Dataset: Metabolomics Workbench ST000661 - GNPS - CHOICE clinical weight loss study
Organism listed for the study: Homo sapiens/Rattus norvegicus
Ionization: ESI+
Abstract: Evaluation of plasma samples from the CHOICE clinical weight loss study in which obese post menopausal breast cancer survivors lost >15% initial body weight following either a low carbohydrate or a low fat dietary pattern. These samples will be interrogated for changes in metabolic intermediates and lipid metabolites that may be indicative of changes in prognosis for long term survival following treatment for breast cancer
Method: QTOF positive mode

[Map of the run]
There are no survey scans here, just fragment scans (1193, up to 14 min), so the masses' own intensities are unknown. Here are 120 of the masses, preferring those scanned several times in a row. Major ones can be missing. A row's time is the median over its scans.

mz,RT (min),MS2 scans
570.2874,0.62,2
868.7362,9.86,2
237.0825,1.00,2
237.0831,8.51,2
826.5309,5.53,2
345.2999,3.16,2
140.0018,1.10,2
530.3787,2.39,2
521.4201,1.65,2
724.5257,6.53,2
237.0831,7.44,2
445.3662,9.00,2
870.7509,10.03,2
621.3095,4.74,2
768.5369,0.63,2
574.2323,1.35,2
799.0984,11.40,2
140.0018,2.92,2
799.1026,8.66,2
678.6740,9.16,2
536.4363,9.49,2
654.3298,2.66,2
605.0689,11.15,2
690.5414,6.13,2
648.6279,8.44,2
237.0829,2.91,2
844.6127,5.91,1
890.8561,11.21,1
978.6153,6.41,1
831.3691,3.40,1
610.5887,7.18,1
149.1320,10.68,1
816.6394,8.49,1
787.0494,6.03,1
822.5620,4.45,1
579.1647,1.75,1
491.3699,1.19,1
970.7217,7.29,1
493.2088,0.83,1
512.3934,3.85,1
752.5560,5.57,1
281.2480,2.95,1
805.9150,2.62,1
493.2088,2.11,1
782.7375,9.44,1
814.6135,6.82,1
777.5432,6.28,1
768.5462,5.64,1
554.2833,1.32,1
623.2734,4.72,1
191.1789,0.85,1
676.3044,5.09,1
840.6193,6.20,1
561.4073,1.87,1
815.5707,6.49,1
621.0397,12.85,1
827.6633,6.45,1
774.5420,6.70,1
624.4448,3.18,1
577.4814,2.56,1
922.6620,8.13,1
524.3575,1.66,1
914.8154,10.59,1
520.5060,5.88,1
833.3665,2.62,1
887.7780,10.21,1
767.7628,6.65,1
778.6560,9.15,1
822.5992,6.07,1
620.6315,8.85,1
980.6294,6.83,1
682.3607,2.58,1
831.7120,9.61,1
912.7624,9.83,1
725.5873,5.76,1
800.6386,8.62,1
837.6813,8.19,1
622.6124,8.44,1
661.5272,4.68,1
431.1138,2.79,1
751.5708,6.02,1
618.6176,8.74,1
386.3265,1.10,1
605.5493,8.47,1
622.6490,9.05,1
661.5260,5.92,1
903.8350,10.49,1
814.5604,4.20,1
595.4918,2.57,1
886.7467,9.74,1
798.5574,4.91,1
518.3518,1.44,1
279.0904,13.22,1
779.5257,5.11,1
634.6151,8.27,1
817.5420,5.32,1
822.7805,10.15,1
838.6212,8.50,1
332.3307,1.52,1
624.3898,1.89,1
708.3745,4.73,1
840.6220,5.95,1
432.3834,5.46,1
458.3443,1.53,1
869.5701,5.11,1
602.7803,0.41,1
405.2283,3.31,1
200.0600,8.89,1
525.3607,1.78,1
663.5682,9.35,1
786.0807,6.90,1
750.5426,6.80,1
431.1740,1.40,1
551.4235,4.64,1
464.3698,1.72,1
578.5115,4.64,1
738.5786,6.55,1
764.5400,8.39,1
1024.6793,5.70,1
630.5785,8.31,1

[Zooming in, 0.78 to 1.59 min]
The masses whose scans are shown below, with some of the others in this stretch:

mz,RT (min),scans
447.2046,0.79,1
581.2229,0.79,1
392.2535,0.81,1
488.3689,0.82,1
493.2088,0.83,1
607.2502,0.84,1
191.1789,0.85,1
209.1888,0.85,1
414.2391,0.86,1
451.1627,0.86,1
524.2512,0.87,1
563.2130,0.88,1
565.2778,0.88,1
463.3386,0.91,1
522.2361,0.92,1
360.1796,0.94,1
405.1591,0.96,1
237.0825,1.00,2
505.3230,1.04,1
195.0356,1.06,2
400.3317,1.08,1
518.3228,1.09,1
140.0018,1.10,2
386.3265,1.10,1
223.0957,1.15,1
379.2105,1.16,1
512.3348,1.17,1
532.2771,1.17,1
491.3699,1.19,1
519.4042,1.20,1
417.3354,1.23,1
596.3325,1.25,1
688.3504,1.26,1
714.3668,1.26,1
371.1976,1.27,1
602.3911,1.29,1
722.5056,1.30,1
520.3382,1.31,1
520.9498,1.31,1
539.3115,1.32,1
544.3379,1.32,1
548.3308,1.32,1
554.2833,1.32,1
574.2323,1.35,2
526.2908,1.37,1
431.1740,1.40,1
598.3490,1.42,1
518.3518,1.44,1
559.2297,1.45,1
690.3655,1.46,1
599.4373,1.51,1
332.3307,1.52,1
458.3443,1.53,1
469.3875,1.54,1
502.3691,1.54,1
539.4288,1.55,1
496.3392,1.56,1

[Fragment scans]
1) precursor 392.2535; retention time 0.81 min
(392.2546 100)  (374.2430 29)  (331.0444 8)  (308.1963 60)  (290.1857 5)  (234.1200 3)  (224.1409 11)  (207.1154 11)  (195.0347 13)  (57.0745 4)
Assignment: C21H34N3O4+; most likely C21H33N3O4 as [M+H]+. No structure assigned.
Possible structures for C21H33N3O4 [M+H]+ (probability):
  4% CC(C)(C)C(=O)Nc1cc(NC(=O)C(C)(C)C)c(O)c(NC(=O)C(C)(C)C)c1 (in silico)
  4% CC(C)CC(=O)Nc1cc(NC(=O)CC(C)C)c(O)c(NC(=O)CC(C)C)c1 (in silico)
  3% CCCCC(=O)Nc1cc(NC(=O)CCCC)c(O)c(NC(=O)CCCC)c1 (in silico)
  89% other
Annotated peaks:
  392.2546 = precursor
  374.2430 = C21H32N3O3+ (loss of H2O)
  308.1963 = C16H26N3O3+ (loss of C5H8O)
  290.1857 = C16H24N3O2+
  224.1409 = C13H20O3+•

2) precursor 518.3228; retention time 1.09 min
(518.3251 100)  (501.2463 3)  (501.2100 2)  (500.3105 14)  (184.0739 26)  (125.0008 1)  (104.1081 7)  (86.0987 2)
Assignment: Level 3: LPC 18:3 | C26H48NO7P | [M+H]+.
Annotated peaks:
  518.3251 = precursor
  184.0739 = C5H15NO4P+
  125.0008 = C2H6O4P+

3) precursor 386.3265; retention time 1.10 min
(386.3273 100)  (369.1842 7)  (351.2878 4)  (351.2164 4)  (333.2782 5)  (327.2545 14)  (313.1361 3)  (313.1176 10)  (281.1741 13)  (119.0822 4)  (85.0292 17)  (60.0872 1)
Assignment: Tentative composition C22H44NO4+.

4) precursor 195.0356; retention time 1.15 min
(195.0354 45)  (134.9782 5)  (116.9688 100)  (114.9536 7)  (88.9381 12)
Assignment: Likely inorganic or metal-containing ion.

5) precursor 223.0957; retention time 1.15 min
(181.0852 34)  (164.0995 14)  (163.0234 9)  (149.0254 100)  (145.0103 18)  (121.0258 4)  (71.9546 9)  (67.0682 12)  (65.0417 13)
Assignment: The ion is C12H15O4+. Much of the strong signal is not assigned to this ion.

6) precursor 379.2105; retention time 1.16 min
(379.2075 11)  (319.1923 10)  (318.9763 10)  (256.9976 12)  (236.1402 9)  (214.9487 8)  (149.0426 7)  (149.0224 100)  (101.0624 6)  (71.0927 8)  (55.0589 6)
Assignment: Tentative composition C21H31O6+. A better scan would help confirm this.

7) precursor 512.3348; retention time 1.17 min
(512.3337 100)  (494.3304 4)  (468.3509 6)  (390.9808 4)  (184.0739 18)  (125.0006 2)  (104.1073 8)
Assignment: A weak lead: LPC 16:0;O, C24H50NO8P, [M+H]+.
Annotated peaks:
  512.3337 = precursor
  184.0739 = C5H15NO4P+
  125.0006 = C2H6O4P+
  104.1073 = C5H14NO+

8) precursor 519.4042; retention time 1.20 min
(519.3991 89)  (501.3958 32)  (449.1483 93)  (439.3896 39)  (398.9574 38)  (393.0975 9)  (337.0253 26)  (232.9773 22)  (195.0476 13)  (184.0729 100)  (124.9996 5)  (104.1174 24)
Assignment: Mass differences fit H2O to 501.3958. Low-mass fragments fit 104.1174 C4H14N3+.

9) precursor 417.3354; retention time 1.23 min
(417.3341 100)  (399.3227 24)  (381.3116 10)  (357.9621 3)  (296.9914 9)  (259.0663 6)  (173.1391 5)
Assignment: The ion is C27H45O3+. A better scan would help confirm this.

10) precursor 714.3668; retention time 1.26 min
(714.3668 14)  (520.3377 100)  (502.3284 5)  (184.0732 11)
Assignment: Ranked ion formulas (unconfirmed): C33H57NNaO14+ 0.27; C35H56NO14+ 0.21.

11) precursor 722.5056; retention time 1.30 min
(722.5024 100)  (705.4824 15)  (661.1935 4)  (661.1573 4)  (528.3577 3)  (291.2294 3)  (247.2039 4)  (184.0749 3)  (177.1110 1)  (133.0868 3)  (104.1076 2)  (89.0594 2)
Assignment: Tentative composition C37H72NO12+.
Annotated peaks:
  722.5024 = precursor
  705.4824 = C37H69O12+ (loss of NH3)
  184.0749 = C12H10NO+
  133.0868 = C6H13O3+
  89.0594 = C4H9O2+

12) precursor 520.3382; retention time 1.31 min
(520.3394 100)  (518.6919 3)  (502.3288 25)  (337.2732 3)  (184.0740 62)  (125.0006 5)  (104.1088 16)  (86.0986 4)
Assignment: The ion is C26H51NO7P+.
Annotated peaks:
  520.3394 = precursor
  502.3288 = C26H49NO6P+ (loss of H2O)
  337.2732 = C21H37O3+
  184.0740 = C5H15NO4P+
  125.0006 = C2H6O4P+

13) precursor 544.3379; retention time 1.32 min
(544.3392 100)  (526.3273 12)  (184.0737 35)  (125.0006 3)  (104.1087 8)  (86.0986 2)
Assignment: The ion is C28H51NO7P+. Class: Glycerophospholipids.
Annotated peaks:
  544.3392 = precursor
  526.3273 = C28H49NO6P+ (loss of H2O)
  184.0737 = C5H15NO4P+
  125.0006 = C2H6O4P+

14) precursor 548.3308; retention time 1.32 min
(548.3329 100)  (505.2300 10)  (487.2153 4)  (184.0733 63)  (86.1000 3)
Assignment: Tentative composition C27H51NO8P+.
Annotated peaks:
  548.3329 = precursor
  184.0733 = C5H15NO4P+

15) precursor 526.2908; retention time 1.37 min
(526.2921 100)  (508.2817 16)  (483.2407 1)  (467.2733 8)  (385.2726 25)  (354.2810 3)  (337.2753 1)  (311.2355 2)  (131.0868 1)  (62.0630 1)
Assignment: Fragments are those of a lysophosphatidylethanolamine. Mass fits LPE 22:6, C27H44NO7P, as [M+H]+. Double-bond position and branching are not determined.
Annotated peaks:
  526.2921 = precursor
  508.2817 = C27H43NO6P+ (loss of H2O)
  354.2810 = C24H36NO+
  337.2753 = C21H37O3+

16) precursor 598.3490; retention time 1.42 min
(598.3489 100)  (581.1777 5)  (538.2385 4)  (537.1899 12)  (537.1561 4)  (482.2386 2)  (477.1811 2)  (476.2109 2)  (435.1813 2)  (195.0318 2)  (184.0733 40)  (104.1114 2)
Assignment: Tentative composition C31H53NO8P+. A better scan would help confirm this.
Annotated peaks:
  598.3489 = precursor
  184.0733 = C5H15NO4P+

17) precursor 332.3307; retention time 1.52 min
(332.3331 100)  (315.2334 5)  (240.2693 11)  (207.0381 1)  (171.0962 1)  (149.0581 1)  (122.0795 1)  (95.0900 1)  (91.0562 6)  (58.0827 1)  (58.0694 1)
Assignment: The ion is C23H42N+. A better scan would help confirm this.

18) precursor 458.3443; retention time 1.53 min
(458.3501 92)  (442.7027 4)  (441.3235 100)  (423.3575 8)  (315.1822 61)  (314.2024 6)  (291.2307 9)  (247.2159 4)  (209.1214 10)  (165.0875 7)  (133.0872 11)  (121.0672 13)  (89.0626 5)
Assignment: Ranked ion formulas (unconfirmed): C25H48NO6+ 0.08.

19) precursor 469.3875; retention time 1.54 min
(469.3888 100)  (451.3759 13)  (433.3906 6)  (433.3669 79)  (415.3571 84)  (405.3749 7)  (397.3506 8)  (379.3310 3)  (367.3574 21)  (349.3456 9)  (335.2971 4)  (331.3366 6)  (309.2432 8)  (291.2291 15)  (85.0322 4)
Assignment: C28H53O5+; most likely C28H52O5 as [M+H]+. No structure assigned.
Annotated peaks:
  469.3888 = precursor
  433.3669 = C28H49O3+ (loss of 2 H2O)
  415.3571 = C28H47O2+ (loss of 3 H2O)
  405.3749 = C27H49O2+ (loss of CH2O2 + H2O)
  367.3574 = C24H47O2+
  349.3456 = C24H45O+
  331.3366 = C24H43+
  309.2432 = C19H33O3+

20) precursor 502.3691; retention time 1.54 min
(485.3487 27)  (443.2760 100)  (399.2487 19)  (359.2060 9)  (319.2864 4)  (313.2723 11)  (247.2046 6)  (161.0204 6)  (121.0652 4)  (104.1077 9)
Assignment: Tentative composition C27H52NO7+.

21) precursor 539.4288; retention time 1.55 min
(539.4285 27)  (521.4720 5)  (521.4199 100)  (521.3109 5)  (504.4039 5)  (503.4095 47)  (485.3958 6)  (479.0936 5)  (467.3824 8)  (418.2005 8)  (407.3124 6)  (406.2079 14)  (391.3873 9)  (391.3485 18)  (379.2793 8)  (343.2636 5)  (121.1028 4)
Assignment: Tentative composition C32H59O6+.
Annotated peaks:
  539.4285 = precursor
  521.4199 = C32H57O5+ (loss of H2O)
  503.4095 = C32H55O4+ (loss of 2 H2O)

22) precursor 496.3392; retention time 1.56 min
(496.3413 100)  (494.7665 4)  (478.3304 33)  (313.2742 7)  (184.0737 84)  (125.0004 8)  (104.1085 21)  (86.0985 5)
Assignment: Fragments are those of a lysophosphatidylcholine. Mass fits LPC 16:0, C24H50NO7P, as [M+H]+.
Annotated peaks:
  496.3413 = precursor
  478.3304 = C24H49NO6P+ (loss of H2O)
  313.2742 = C19H37O3+
  184.0737 = C5H15NO4P+
  125.0004 = C2H6O4P+

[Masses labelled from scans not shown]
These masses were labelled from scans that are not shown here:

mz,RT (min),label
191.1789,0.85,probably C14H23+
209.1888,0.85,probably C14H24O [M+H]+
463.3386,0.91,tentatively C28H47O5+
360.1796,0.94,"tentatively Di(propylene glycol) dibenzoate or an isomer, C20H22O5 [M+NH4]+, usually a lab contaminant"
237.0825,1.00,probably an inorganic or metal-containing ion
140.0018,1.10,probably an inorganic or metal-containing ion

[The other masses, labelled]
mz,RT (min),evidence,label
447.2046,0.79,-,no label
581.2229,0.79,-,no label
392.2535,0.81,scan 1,probably C21H33N3O4 [M+H]+
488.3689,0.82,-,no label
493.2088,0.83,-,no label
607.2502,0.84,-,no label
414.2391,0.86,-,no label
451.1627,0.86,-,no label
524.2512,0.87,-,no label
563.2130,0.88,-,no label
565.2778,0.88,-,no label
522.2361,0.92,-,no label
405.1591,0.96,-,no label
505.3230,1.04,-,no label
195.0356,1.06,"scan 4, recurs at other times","probably an inorganic or metal-containing ion (perhaps background, or a peak's tail)"
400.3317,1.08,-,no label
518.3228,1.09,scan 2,"LPC 18:3, C26H48NO7P [M+H]+"
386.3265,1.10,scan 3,tentatively C22H44NO4+
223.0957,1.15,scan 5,probably C12H15O4+ (the spectrum may be mixed)
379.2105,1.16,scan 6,tentatively C21H31O6+
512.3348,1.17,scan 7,"tentatively LPC 16:0;O, C24H50NO8P [M+H]+"
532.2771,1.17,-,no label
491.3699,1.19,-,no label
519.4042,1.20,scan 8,no label
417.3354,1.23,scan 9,probably C27H45O3+
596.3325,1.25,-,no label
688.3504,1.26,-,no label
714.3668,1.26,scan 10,no label
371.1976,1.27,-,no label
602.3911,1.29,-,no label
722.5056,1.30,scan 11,tentatively C37H72NO12+
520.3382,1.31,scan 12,C26H51NO7P+
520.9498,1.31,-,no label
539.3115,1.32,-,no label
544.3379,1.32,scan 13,C28H51NO7P+
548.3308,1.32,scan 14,tentatively C27H51NO8P+
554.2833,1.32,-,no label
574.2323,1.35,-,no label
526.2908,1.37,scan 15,"LPE 22:6, C27H44NO7P [M+H]+"
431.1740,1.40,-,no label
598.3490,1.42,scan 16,tentatively C31H53NO8P+
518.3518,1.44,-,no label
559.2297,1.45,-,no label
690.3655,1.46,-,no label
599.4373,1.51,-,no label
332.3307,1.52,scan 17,probably C23H42N+
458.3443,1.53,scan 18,no label
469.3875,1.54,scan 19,probably C28H52O5 [M+H]+
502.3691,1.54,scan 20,tentatively C27H52NO7+
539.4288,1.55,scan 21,tentatively C32H59O6+
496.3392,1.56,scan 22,"LPC 16:0, C24H50NO7P [M+H]+"